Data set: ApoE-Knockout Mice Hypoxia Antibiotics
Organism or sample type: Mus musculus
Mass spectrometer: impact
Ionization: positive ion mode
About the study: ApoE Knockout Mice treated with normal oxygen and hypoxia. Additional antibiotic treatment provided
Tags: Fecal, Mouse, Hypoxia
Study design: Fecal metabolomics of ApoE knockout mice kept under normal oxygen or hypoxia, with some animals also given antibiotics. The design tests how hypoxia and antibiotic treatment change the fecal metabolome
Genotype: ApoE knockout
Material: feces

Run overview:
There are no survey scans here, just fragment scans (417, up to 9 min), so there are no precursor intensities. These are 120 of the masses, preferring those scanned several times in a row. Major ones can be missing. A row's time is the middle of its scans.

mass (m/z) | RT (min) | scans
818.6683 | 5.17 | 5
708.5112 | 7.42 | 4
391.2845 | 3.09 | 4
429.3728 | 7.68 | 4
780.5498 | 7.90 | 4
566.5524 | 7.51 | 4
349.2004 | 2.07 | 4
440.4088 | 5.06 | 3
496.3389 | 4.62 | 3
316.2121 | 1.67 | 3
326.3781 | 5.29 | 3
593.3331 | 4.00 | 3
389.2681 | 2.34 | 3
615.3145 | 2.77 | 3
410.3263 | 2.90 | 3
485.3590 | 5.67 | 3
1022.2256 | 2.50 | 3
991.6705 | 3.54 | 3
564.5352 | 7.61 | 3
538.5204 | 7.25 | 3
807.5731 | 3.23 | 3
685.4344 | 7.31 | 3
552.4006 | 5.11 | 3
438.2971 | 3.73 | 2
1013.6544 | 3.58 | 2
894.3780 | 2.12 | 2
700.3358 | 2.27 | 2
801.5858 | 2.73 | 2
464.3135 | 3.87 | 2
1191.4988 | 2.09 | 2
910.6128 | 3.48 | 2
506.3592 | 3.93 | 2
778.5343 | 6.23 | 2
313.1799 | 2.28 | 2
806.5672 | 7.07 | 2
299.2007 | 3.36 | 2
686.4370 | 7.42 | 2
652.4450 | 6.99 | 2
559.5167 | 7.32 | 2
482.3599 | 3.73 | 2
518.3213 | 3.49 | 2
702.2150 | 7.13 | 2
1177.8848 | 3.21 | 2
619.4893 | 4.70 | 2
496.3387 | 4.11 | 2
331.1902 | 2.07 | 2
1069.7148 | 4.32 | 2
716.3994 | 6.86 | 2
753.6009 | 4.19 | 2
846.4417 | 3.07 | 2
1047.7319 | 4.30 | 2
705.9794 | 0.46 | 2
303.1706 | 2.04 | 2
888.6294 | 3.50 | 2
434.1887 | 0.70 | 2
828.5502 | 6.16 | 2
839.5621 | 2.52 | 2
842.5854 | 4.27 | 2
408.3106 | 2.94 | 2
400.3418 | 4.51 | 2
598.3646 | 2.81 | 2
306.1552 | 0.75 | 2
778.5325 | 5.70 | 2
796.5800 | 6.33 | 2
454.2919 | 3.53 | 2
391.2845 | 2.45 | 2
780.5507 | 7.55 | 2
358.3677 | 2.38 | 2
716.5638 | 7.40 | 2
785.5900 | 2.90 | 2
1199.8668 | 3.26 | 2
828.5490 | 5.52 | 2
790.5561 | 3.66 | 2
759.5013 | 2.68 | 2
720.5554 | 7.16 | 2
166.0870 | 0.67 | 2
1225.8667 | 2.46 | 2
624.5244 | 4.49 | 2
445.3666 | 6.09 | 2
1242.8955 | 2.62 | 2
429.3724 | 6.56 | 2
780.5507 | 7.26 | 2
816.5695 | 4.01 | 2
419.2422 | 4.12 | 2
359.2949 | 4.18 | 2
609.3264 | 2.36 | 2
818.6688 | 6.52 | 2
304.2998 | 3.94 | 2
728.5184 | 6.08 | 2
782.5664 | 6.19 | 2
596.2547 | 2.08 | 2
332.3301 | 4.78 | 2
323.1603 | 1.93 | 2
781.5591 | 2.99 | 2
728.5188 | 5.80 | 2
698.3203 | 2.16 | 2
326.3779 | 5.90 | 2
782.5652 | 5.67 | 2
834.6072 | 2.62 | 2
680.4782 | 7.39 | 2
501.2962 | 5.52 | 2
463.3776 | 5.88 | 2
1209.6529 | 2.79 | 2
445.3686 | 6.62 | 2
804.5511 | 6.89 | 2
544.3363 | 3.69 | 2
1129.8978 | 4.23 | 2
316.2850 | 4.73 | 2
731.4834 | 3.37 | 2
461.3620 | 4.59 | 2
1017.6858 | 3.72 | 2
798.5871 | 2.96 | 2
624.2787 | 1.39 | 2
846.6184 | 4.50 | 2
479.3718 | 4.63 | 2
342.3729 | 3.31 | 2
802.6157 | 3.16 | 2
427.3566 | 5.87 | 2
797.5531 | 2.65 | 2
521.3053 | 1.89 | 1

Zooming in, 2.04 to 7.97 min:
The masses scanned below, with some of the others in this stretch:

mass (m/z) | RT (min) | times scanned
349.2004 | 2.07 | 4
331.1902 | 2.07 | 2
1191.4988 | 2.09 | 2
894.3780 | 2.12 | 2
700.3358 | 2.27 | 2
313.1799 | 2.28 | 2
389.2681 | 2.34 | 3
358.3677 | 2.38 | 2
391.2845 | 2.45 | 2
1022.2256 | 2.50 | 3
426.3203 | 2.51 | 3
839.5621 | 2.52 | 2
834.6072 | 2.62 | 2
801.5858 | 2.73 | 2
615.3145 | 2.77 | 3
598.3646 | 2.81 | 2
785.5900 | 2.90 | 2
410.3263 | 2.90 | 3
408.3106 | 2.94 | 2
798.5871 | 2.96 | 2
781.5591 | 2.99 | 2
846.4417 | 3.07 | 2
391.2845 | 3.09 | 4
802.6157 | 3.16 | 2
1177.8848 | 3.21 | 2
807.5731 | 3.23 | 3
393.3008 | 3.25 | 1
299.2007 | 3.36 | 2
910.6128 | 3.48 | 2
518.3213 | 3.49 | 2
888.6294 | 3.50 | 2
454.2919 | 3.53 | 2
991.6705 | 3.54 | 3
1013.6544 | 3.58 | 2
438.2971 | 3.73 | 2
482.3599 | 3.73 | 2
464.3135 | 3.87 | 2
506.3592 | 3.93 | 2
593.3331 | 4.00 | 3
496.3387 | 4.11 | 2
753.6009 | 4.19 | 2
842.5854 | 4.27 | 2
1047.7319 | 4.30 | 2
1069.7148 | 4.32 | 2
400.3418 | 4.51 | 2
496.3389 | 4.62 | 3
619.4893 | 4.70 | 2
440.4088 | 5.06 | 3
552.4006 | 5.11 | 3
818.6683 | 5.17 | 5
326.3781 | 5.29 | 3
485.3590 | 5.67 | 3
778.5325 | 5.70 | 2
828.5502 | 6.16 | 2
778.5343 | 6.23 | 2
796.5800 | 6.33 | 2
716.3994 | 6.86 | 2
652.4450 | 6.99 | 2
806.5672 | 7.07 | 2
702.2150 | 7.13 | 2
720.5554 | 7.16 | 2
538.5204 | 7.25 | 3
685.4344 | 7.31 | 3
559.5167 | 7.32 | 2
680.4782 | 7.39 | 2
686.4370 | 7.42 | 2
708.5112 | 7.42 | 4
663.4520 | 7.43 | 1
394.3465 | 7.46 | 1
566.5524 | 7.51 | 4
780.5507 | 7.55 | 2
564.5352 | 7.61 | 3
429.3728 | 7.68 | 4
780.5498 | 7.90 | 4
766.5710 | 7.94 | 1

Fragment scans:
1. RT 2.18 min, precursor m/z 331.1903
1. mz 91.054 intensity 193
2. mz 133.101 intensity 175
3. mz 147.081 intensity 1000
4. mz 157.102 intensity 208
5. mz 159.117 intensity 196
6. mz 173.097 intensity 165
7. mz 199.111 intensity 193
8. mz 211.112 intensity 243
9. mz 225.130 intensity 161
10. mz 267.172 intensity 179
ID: Ion formula C20H27O4+; adduct and structure open. Estimated probability 1.00.
Annotated peaks:
- 91.054 C7H7+
- 133.101 C10H13+
- 147.081 C10H11O+
- 157.102 C12H13+
- 159.117 C12H15+
- 173.097 C12H13O+
- 199.111 C14H15O+
- 211.112 C15H15O+
- 225.130 C16H17O+

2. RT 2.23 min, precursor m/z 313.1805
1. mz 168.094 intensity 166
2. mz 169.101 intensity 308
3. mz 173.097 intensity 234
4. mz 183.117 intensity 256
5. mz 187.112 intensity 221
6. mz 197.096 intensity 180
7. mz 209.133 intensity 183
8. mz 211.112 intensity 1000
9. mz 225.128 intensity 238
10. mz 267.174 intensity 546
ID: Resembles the [M+H-H2O]+ spectrum of 9-hydroxy-1,4a-dimethyl-7-propan-2-yl-2,3,4,9,10,10a-hexahydrophenanthrene-1-carboxylic acid (CC(C)c1ccc2c(c1)C(O)CC1C(C)(C(=O)O)CCCC21C, m/z 299.2006); the precursor differs by +O -H2. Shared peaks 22, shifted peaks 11. Ion formula C20H25O3+. Treat the relationship as a lead only.
Annotated peaks:
- 169.101 C13H13+
- 173.097 C12H13O+
- 183.117 C14H15+
- 187.112 C13H15O+
- 197.096 C14H13O+
- 209.133 C16H17+
- 211.112 C15H15O+
- 225.128 C16H17O+ (C4H8O2 lost)
- 267.174 C19H23O+ (CH2O2 lost)

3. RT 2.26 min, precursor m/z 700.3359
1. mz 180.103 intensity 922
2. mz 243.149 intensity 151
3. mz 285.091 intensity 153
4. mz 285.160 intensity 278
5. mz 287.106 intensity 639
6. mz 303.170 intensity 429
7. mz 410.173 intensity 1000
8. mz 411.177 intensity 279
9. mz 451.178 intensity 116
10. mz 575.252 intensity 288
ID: C35H50N5O8S+; most likely C35H49N5O8S as [M+H]+. No structure assigned. Estimated probability 0.92. Likely class: Tetrapyrroles and derivatives.
Annotated peaks:
- 180.103 C10H14NO2+
- 243.149 C15H19N2O+
- 303.170 C17H23N2O3+
Possible structures for C35H49N5O8S [M+H]+ (probability):
- CCC1=C(C)C(Cc2[nH]c(Cc3[nH]c(CC4NC(=O)C(C)=C4CC)c(C)c3CCC(=O)O)c(CCC(=O)NCCS(=O)(=O)O)c2C)NC1=O (in silico) (0.06)
- CCC1=C(C)C(Cc2[nH]c(Cc3[nH]c(CC4NC(=O)C(C)=C4CC)c(C)c3CCC(=O)NCCS(=O)(=O)O)c(CCC(=O)O)c2C)NC1=O (in silico) (0.05)
- not listed (0.89)

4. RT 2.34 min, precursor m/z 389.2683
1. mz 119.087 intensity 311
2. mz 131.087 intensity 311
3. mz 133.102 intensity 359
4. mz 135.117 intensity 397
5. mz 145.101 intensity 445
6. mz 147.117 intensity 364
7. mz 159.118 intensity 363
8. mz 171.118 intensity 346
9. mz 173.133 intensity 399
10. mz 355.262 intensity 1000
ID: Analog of 3a,7k-chenodeoxy-cholic-acid (CC(CCC(=O)O)C1CCC2C3C(=O)CC4CC(O)CCC4(C)C3CCC12C); mass difference -2.0157, -H2. (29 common, 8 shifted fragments) So [M+H]+ of C24H36O4. Reads as two fewer hydrogens (one more ring or double bond). The formula is firmer than the structure.
Annotated peaks:
- 131.087 C10H11+
- 133.102 C10H13+
- 135.117 C10H15+
- 145.101 C11H13+
- 147.117 C11H15+
- 159.118 C12H15+
- 171.118 C13H15+
- 173.133 C13H17+

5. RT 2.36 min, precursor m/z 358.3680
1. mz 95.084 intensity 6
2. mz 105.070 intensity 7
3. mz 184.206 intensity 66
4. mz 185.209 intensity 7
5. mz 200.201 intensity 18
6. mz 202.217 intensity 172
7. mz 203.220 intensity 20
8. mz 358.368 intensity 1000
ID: Ion formula C22H48NO2+; adduct and structure open. Estimated probability 0.99.
Annotated peaks:
- 184.206 C12H26N+
- 200.201 C12H26NO+
- 202.217 C12H28NO+
- 358.368 precursor
Possible structures for C22H48NO2 [M]+ (probability):
- C[N+](C)(CCCCCCCCCCO)CCCCCCCCCCO (in silico) (0.12)
- CCCCCCCCC(O)C[N+](C)(C)CC(O)CCCCCCCC (in silico) (0.04)
- not listed (0.84)

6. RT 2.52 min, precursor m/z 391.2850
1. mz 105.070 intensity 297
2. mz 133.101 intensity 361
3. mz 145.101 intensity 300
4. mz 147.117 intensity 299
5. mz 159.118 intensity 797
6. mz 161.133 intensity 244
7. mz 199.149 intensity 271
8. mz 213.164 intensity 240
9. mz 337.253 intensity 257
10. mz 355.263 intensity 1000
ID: Ion formula C24H39O4+; adduct and structure open. Estimated probability 1.00. Likely class: Steroids and steroid derivatives.
Annotated peaks:
- 105.070 C8H9+
- 133.101 C10H13+
- 145.101 C11H13+
- 147.117 C11H15+
- 159.118 C12H15+
- 161.133 C12H17+
- 199.149 C15H19+
- 213.164 C16H21+
- 337.253 C24H33O+ (3 H2O lost)
- 355.263 C24H35O2+ (2 H2O lost)

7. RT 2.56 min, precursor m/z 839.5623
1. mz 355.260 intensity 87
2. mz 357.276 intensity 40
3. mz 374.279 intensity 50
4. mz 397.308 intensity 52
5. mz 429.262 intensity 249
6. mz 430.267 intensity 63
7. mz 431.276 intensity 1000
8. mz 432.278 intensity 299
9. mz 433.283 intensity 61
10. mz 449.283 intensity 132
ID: Ion formula C48H80NaO10+; adduct and structure open. Estimated probability 1.00.
Annotated peaks:
- 355.260 C22H36NaO2+
- 357.276 C22H38NaO2+

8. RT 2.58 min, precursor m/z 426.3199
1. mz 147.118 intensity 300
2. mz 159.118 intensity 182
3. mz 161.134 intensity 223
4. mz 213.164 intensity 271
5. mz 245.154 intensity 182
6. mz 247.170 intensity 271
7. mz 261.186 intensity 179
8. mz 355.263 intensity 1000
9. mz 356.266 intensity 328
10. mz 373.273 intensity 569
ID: [M+NH4]+ of C24H40O5: cholic acid, CC(CCC(=O)O)C1CCC2C3C(O)CC4CC(O)CCC4(C)C3CC(O)C12C, or an isomer much like it. Estimated probability 0.95.
Annotated peaks:
- 147.118 C11H15+
- 159.118 C12H15+
- 161.134 C12H17+
- 213.164 C16H21+
- 355.263 C24H35O2+
- 373.273 C24H37O3+ (2 H2O + NH3 lost)
Possible structures for C24H40O5 [M+NH4]+ (probability):
- cholic acid, CC(CCC(=O)O)C1CCC2C3C(O)CC4CC(O)CCC4(C)C3CC(O)C12C (0.43)
- Muricholic acid, CC(CCC(=O)O)C1CCC2C3C(O)C(O)C4CC(O)CCC4(C)C3CCC12C (0.10)
- CC(CCC(=O)O)C1C(O)CC2C3C(O)CC4CCCCC4(C)C3CC(O)C21C (0.07)
- CC(CCC(=O)O)C1CC(O)C2C3CCC4CC(O)CCC4(C)C3C(O)CC12C (0.05)
- 1,3,12-Trihydroxycholan-24-oic acid, CC(CCC(=O)O)C1CCC2C3CCC4CC(O)CC(O)C4(C)C3CC(O)C12C (0.04)
- not listed (0.31)

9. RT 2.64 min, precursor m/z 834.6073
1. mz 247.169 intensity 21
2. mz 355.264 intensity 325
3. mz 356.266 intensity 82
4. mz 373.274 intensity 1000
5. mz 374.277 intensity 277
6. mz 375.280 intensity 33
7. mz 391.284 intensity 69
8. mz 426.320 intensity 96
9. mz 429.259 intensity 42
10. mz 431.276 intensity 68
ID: Ion formula C48H84NO10+; adduct and structure open. Estimated probability 0.97. Likely class: Steroids and steroid derivatives.
Annotated peaks:
- 355.264 C24H35O2+
- 373.274 C24H37O3+
- 391.284 C24H39O4+
- 429.259 C33H33+
- 431.276 C33H35+

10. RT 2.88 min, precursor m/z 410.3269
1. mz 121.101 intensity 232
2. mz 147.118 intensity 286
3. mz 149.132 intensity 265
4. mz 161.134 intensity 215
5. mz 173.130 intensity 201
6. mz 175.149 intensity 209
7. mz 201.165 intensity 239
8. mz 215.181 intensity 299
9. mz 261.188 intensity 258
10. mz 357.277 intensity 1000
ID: C24H40O4, [M+NH4]+: Deoxycholic acid or an isomer (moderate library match). OC1CC2C(CCC3CC(O)CCC32C)C2CCC(C(C)CCC(=O)O)C12C The spectrum does not separate it from ChenoDeoxyCholic acid (CC(CCC(=O)O)C1CCC2C3C(O)CC4CC(O)CCC4(C)C3CCC12C).
Annotated peaks:
- 121.101 C9H13+
- 147.118 C11H15+
- 149.132 C11H17+
- 161.134 C12H17+
- 175.149 C13H19+
- 201.165 C15H21+
- 215.181 C16H23+
- 357.277 C24H37O2+ (2 H2O + NH3 lost)

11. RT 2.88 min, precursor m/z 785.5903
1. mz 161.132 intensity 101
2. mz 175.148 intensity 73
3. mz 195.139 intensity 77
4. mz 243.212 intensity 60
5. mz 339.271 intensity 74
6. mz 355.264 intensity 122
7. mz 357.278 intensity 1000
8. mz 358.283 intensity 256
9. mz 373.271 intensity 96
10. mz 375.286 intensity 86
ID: Appears at about the same time as scan 10, and the two masses fit one molecule, C24H40O4, as [M+NH4]+ there and [2M+H]+ here. The ion is then C48H81O8+.
Annotated peaks:
- 161.132 C12H17+
- 175.148 C13H19+
- 195.139 C12H19O2+
- 243.212 C18H27+
- 339.271 C24H35O+
- 355.264 C24H35O2+
- 357.278 C24H37O2+

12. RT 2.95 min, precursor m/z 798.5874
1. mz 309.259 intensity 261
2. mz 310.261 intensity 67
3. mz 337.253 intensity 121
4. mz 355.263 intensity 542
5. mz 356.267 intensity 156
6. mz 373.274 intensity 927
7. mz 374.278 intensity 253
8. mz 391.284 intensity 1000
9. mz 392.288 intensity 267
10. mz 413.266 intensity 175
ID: Ion formula C48H80NO8+; adduct and structure open. Another ion of the same compound would help confirm this. Estimated probability 0.92.
Annotated peaks:
- 309.259 C23H33+
- 337.253 C24H33O+
- 355.263 C24H35O2+
- 373.274 C24H37O3+
- 391.284 C24H39O4+
- 413.266 C26H37O4+

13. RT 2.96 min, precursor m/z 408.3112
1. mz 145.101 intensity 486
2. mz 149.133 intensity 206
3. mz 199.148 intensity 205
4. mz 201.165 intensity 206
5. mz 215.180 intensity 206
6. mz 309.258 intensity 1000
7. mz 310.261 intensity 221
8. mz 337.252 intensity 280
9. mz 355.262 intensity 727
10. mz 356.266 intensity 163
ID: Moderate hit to 12-Ketolithocholic acid, C12(C)C(=O)CC3C(CCC4CC(O)CCC43C)C1CCC2C(C)CCC(=O)O; C24H38O4 as [M+NH4]+. The formula is firmer than the structure.
Annotated peaks:
- 145.101 C11H13+
- 149.133 C11H17+
- 199.148 C15H19+
- 201.165 C15H21+
- 215.180 C16H23+
- 309.258 C23H33+
- 337.252 C24H33O+
- 355.262 C24H35O2+ (2 H2O + NH3 lost)

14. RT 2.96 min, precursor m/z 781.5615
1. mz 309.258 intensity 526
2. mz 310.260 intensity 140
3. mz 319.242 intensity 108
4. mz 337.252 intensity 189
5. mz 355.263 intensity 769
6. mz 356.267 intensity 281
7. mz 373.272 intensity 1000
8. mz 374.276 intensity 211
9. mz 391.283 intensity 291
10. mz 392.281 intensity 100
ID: Comes out with scan 13, and together they fit one molecule, C24H38O4, as [M+NH4]+ there and [2M+H]+ here. The ion is then C48H77O8+.
Annotated peaks:
- 309.258 C23H33+
- 319.242 C24H31+
- 337.252 C24H33O+
- 355.263 C24H35O2+
- 373.272 C24H37O3+
- 391.283 C24H39O4+

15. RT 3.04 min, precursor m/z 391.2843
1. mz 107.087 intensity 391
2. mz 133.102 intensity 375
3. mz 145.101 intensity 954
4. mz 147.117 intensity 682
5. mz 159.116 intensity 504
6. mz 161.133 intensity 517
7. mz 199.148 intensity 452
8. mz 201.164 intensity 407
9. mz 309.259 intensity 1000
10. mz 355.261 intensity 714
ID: Ion formula C24H39O4+; adduct and structure open. Estimated probability 1.00.
Annotated peaks:
- 107.087 C8H11+
- 133.102 C10H13+
- 145.101 C11H13+
- 147.117 C11H15+
- 159.116 C12H15+
- 161.133 C12H17+
- 199.148 C15H19+
- 201.164 C15H21+
- 309.259 C23H33+
- 355.261 C24H35O2+ (2 H2O lost)

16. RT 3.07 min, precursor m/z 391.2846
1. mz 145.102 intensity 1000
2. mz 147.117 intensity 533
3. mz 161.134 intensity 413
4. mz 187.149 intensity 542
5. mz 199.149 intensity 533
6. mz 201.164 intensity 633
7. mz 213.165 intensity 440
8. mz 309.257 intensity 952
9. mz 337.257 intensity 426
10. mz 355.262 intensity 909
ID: Formula C24H38O4, ion [M+H]+. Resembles 12-Ketolithocholic acid (CC(CCC(=O)O)C1CCC2C3CCC4CC(O)CCC4(C)C3CC(=O)C12C) but not peak for peak; possibly an isomer.
Annotated peaks:
- 145.102 C11H13+
- 147.117 C11H15+
- 161.134 C12H17+
- 187.149 C14H19+
- 199.149 C15H19+
- 201.164 C15H21+
- 213.165 C16H21+
- 309.257 C23H33+
- 337.257 C24H33O+ (3 H2O lost)
- 355.262 C24H35O2+ (2 H2O lost)

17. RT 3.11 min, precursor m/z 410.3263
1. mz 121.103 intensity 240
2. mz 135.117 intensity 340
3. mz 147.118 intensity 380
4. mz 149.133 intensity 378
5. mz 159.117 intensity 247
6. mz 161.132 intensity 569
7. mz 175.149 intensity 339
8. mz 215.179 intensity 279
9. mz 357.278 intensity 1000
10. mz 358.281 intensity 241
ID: Formula C24H40O4, ion [M+NH4]+. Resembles Deoxycholic acid (CC(CCC(=O)O)C1CCC2C3CCC4CC(O)CCC4(C)C3CC(O)C12C) but not peak for peak; possibly an isomer.
Annotated peaks:
- 121.103 C9H13+
- 135.117 C10H15+
- 147.118 C11H15+
- 149.133 C11H17+
- 159.117 C12H15+
- 161.132 C12H17+
- 175.149 C13H19+
- 215.179 C16H23+
- 357.278 C24H37O2+ (2 H2O + NH3 lost)

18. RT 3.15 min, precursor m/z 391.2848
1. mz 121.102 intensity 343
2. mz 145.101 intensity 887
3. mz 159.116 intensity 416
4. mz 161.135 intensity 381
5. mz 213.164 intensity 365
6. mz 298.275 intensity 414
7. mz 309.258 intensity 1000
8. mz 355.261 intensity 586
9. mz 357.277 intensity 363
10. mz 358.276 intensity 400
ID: [M+H]+ of C24H38O4. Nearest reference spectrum 12-Ketolithocholic acid, CC(CCC(=O)O)C1CCC2C3CCC4CC(O)CCC4(C)C3CC(=O)C12C; the fit is partial, so an isomer is as likely.
Annotated peaks:
- 121.102 C9H13+
- 145.101 C11H13+
- 159.116 C12H15+
- 213.164 C16H21+
- 309.258 C23H33+
- 355.261 C24H35O2+ (2 H2O lost)

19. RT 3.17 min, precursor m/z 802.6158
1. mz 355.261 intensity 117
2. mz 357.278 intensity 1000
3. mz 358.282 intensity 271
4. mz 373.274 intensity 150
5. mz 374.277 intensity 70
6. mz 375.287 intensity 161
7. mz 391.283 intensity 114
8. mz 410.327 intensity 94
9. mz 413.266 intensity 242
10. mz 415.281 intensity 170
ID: Ion formula C48H84NO8+; adduct and structure open. Another ion of the same compound would help confirm this. Estimated probability 0.97.
Annotated peaks:
- 357.278 C24H37O2+
- 373.274 C24H37O3+
- 375.287 C24H39O3+
- 391.283 C24H39O4+
- 410.327 C24H44NO4+
- 413.266 C26H37O4+

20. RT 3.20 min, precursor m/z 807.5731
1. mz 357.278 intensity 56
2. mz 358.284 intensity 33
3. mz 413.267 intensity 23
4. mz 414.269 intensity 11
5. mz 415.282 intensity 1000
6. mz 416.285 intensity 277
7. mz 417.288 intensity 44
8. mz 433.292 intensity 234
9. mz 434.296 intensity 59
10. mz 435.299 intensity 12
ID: Ion formula C48H80NaO8+; adduct and structure open. Estimated probability 1.00.

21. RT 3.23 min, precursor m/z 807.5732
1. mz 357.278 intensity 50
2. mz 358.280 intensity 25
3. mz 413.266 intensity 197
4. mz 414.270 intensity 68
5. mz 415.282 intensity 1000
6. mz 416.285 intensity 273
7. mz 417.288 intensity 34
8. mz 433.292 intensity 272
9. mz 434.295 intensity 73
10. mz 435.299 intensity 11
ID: Ion formula C48H80NaO8+; adduct and structure open. Estimated probability 1.00.
Annotated peaks:
- 413.266 C24H38NaO4+

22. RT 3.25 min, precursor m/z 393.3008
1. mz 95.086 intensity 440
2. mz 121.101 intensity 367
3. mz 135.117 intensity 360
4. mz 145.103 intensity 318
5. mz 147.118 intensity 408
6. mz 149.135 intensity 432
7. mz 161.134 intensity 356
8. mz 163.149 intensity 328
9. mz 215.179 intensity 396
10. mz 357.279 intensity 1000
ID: [M+H]+ of C24H40O4; a weak lead is Deoxycholic acid, CC(CCC(=O)O)C1CCC2C3CCC4CC(O)CCC4(C)C3CC(O)C12C or something close to it. Estimated probability 0.67. Likely class: Steroids and steroid derivatives.
Annotated peaks:
- 95.086 C7H11+
- 121.101 C9H13+
- 135.117 C10H15+
- 145.103 C11H13+
- 147.118 C11H15+
- 161.134 C12H17+
- 163.149 C12H19+
- 215.179 C16H23+
- 357.279 C24H37O2+ (2 H2O lost)
Possible structures for C24H40O4 [M+H]+ (probability):
- Deoxycholic acid, CC(CCC(=O)O)C1CCC2C3CCC4CC(O)CCC4(C)C3CC(O)C12C (0.37)
- Hyodeoxycholic acid, CC(CCC(=O)O)C1CCC2C3CC(O)C4CC(O)CCC4(C)C3CCC12C (0.11)
- ChenoDeoxyCholic acid, CC(CCC(=O)O)C1CCC2C3C(O)CC4CC(O)CCC4(C)C3CCC12C (0.11)
- CC(CCC(=O)O)C1CCC2C3CCC4CC(O)CCC4(C)C3C(O)CC12C (0.04)
- not listed (0.37)

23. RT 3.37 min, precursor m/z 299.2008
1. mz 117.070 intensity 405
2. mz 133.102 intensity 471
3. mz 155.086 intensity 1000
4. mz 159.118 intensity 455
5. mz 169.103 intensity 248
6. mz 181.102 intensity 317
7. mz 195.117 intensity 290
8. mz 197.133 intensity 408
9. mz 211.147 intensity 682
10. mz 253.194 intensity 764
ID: Ion formula C20H27O2+; adduct and structure open. Estimated probability 1.00. Likely class: Prenol lipids.
Annotated peaks:
- 117.070 C9H9+
- 133.102 C10H13+
- 155.086 C12H11+
- 159.118 C12H15+
- 169.103 C13H13+
- 181.102 C14H13+
- 195.117 C15H15+
- 197.133 C15H17+
- 211.147 C16H19+ (C4H8O2 lost)
- 253.194 C19H25+ (CH2O2 lost)

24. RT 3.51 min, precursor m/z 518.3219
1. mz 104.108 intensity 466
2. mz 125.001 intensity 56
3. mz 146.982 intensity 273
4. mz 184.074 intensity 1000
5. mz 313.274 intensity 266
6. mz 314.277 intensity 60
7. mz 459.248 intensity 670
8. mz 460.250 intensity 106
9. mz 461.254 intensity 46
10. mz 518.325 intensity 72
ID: Ion formula C24H50NNaO7P+; adduct and structure open. Estimated probability 1.00.
Annotated peaks:
- 104.108 C5H14NO+
- 146.982 C2H5NaO4P+
- 313.274 C19H37O3+
- 459.248 C21H41NaO7P+ (C3H9N lost)
- 518.325 precursor

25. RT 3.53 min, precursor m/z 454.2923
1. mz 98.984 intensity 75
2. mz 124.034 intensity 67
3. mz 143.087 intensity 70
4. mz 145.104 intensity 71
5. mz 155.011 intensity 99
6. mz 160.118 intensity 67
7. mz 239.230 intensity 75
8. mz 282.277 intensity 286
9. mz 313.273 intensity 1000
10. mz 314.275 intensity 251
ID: LPE 16:0, C21H44NO7P, [M+H]+; lysophosphatidylethanolamine by its class-specific fragments.
Annotated peaks:
- 98.984 H4O4P+
- 143.087 C11H11+
- 155.011 C3H8O5P+
- 313.273 C19H37O3+

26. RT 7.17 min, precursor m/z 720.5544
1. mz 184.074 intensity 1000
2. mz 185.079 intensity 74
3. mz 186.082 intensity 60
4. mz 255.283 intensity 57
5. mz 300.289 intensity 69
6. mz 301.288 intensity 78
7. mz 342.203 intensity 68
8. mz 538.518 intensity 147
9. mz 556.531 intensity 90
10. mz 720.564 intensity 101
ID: phosphatidylcholine; PC 31:0; C39H78NO8P; [M+H]+.
Annotated peaks:
- 184.074 C5H15NO4P+
- 300.289 C18H38NO2+
- 301.288 C22H37+
- 342.203 C14H33NO6P+
- 556.531 C34H70NO4+
- 720.564 precursor

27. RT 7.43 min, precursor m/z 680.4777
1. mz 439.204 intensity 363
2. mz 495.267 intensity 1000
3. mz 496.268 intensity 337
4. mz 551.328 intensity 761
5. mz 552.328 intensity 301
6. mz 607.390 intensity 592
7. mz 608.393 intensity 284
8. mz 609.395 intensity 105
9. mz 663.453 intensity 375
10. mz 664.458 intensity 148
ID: Tentative composition C42H67NO4P+. Estimated probability 0.86.
Annotated peaks:
- 439.204 C26H32O4P+
- 495.267 C30H40O4P+
- 551.328 C34H48O4P+
- 607.390 C38H56O4P+ (C4H11N lost)
- 663.453 C42H64O4P+ (NH3 lost)

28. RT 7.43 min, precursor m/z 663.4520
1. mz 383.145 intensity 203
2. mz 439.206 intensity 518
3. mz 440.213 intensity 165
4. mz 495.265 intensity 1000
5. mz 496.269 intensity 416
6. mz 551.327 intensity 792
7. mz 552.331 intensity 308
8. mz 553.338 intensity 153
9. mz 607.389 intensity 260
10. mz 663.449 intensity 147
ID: Tentatively Tris(2,4-di-tert-butylphenyl)phosphate, CC(C)(C)c1ccc(OP(=O)(Oc2ccc(C(C)(C)C)cc2C(C)(C)C)Oc2ccc(C(C)(C)C)cc2C(C)(C)C)c(C(C)(C)C)c1 (C42H63O4P, [M+H]+). Estimated probability 0.50.
Annotated peaks:
- 383.145 C22H24O4P+
- 439.206 C26H32O4P+
- 495.265 C30H40O4P+
- 551.327 C34H48O4P+
- 607.389 C38H56O4P+ (C4H8 lost)
- 663.449 precursor
Possible structures for C42H63O4P [M+H]+ (probability):
- Tris(2,4-di-tert-butylphenyl)phosphate, CC(C)(C)c1ccc(OP(=O)(Oc2ccc(C(C)(C)C)cc2C(C)(C)C)Oc2ccc(C(C)(C)C)cc2C(C)(C)C)c(C(C)(C)C)c1 (0.50)
- not listed (0.50)

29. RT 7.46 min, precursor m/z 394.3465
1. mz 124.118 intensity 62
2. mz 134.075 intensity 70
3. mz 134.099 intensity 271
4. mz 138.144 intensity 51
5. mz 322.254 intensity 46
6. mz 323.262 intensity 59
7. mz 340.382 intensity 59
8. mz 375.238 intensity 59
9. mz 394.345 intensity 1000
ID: Tentatively DODPA, CC(C)(C)CC(C)(C)c1ccc(Nc2ccc(C(C)(C)CC(C)(C)C)cc2)cc1 (C28H43N, [M+H]+).

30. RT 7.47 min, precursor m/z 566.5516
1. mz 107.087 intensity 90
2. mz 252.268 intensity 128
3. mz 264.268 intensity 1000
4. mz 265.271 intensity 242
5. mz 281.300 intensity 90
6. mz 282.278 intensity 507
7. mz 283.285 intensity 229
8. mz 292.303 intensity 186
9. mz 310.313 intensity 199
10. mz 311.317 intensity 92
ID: Lipid: Cer 18:1;O2/18:0 (C36H71NO3, [M+H]+).
Annotated peaks:
- 107.087 C8H11+
- 252.268 C17H34N+
- 264.268 C18H34N+
- 282.278 C18H36NO+
- 292.303 C20H38N+
- 310.313 C20H40NO+

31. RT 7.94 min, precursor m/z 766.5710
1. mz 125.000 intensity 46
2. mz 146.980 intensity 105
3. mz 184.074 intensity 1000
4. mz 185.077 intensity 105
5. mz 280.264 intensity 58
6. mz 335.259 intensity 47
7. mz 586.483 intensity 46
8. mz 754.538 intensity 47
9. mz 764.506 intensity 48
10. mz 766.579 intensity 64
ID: Ion formula C44H81NO7P+; adduct and structure open. Estimated probability 0.97.
Annotated peaks:
- 125.000 C2H6O4P+
- 184.074 C5H15NO4P+
- 280.264 C18H34NO+
- 335.259 C21H35O3+
- 586.483 C37H64NO4+
- 766.579 precursor

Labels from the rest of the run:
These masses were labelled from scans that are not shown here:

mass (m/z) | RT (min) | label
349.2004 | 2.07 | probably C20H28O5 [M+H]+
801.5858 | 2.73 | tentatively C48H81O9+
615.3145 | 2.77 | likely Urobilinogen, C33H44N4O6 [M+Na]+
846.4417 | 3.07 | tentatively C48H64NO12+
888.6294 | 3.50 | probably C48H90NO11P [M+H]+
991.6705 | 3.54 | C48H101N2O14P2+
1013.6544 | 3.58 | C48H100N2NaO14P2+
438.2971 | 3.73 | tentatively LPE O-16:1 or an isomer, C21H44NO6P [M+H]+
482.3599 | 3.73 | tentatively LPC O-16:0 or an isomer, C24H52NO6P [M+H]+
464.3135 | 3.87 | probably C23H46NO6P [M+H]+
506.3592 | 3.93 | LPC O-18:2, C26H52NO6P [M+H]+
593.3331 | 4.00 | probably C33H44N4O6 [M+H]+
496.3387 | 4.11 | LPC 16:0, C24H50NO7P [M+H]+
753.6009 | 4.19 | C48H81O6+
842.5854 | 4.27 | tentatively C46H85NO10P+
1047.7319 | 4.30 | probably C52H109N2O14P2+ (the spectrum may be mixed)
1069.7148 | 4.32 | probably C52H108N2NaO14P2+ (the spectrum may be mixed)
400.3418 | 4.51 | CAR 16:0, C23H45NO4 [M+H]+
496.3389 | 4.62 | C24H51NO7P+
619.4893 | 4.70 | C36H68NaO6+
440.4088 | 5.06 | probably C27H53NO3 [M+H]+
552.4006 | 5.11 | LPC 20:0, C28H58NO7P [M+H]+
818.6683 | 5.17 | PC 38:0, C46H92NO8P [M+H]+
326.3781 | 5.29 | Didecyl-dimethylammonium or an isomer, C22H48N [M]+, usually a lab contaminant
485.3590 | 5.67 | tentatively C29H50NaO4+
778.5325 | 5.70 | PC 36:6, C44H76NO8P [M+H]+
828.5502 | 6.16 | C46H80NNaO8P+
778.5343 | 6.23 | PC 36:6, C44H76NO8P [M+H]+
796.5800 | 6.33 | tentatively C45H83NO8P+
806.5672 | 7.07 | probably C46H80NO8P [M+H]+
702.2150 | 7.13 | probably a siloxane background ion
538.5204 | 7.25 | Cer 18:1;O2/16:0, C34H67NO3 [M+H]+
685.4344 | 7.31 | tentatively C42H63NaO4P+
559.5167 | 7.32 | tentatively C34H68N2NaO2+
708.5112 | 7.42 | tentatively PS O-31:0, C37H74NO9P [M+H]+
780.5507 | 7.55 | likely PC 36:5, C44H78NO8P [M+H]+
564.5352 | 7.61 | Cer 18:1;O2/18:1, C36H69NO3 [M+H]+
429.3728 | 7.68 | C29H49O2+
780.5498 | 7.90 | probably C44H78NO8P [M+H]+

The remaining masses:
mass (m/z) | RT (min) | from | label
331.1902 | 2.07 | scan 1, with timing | probably [M+H-H2O]+ of the molecule that gives 349.2004 (C20H28O5)
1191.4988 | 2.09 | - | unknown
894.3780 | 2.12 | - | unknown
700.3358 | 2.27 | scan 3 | probably C35H49N5O8S [M+H]+
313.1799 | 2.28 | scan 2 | C20H25O3+
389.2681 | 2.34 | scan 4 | probably C24H36O4 [M+H]+
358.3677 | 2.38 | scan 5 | C22H48NO2+
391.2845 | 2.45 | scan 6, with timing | probably [M+H-H2O]+ of the molecule that gives 426.3203 (cholic acid or an isomer)
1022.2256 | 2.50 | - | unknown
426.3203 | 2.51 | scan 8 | cholic acid or an isomer, C24H40O5 [M+NH4]+
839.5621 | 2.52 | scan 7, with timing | probably [2M+Na]+ of the molecule that gives 426.3203 (cholic acid or an isomer)
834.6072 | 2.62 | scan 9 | C48H84NO10+
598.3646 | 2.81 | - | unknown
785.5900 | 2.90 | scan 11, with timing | probably [2M+H]+ of the molecule that gives 410.3263 (tentatively Deoxycholic acid or an isomer)
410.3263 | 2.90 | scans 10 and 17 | tentatively Deoxycholic acid or an isomer, C24H40O4 [M+NH4]+
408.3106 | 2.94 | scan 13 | tentatively 12-Ketolithocholic acid or an isomer, C24H38O4 [M+NH4]+
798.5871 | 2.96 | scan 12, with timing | probably [2M+NH4]+ of the molecule that gives 408.3106 (tentatively 12-Ketolithocholic acid or an isomer)
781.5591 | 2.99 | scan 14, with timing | probably [2M+H]+ of the molecule that gives 408.3106 (tentatively 12-Ketolithocholic acid or an isomer)
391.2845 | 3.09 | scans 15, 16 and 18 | tentatively 12-Ketolithocholic acid or an isomer, C24H38O4 [M+H]+
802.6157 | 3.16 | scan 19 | probably C48H84NO8+
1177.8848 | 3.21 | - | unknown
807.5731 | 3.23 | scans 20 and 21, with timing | probably [2M+Na]+ of the molecule that gives 393.3008 (tentatively Deoxycholic acid or an isomer)
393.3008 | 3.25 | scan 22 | tentatively Deoxycholic acid or an isomer, C24H40O4 [M+H]+
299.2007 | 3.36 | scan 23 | C20H27O2+
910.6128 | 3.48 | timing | probably [M+Na]+ of the molecule that gives 888.6294 (C48H90NO11P)
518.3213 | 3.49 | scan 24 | C24H50NNaO7P+
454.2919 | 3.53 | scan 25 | LPE 16:0, C21H44NO7P [M+H]+
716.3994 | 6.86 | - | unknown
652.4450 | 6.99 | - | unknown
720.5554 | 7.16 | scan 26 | PC 31:0, C39H78NO8P [M+H]+
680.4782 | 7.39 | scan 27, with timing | probably [M+NH4]+ of the molecule that gives 663.4520 (tentatively Tris(2,4-di-tert-butylphenyl)phosphate), usually a lab contaminant
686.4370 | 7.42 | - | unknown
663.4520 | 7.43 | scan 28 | tentatively Tris(2,4-di-tert-butylphenyl)phosphate, C42H63O4P [M+H]+, usually a lab contaminant
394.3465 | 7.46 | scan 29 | tentatively DODPA, C28H43N [M+H]+, usually a lab contaminant
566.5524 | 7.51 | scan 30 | Cer 18:1;O2/18:0, C36H71NO3 [M+H]+
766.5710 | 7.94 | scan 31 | C44H81NO7P+

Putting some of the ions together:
- At 2.07 min, 2 masses probably come from one molecule, C20H28O5: 349.2004 [M+H]+ and 331.1902 [M+H-H2O]+.
- At 2.51 min, 3 masses probably come from one molecule, cholic acid or an isomer (C24H40O5): 426.3203 [M+NH4]+, 391.2845 [M+H-H2O]+ and 839.5621 [2M+Na]+.
- At 2.90 min, 2 masses probably come from one molecule, tentatively Deoxycholic acid or an isomer (C24H40O4): 410.3263 [M+NH4]+ and 785.5900 [2M+H]+.
- At 2.94 min, 3 masses probably come from one molecule, tentatively 12-Ketolithocholic acid or an isomer (C24H38O4): 408.3106 [M+NH4]+, 781.5591 [2M+H]+ and 798.5871 [2M+NH4]+.
- At 3.25 min, 2 masses probably come from one molecule, tentatively Deoxycholic acid or an isomer (C24H40O4): 393.3008 [M+H]+ and 807.5731 [2M+Na]+.
- At 3.50 min, 2 masses probably come from one molecule, C48H90NO11P: 888.6294 [M+H]+ and 910.6128 [M+Na]+.
- At 7.43 min, 2 masses probably come from one molecule, tentatively Tris(2,4-di-tert-butylphenyl)phosphate (C42H63O4P), usually a lab contaminant: 663.4520 [M+H]+ and 680.4782 [M+NH4]+.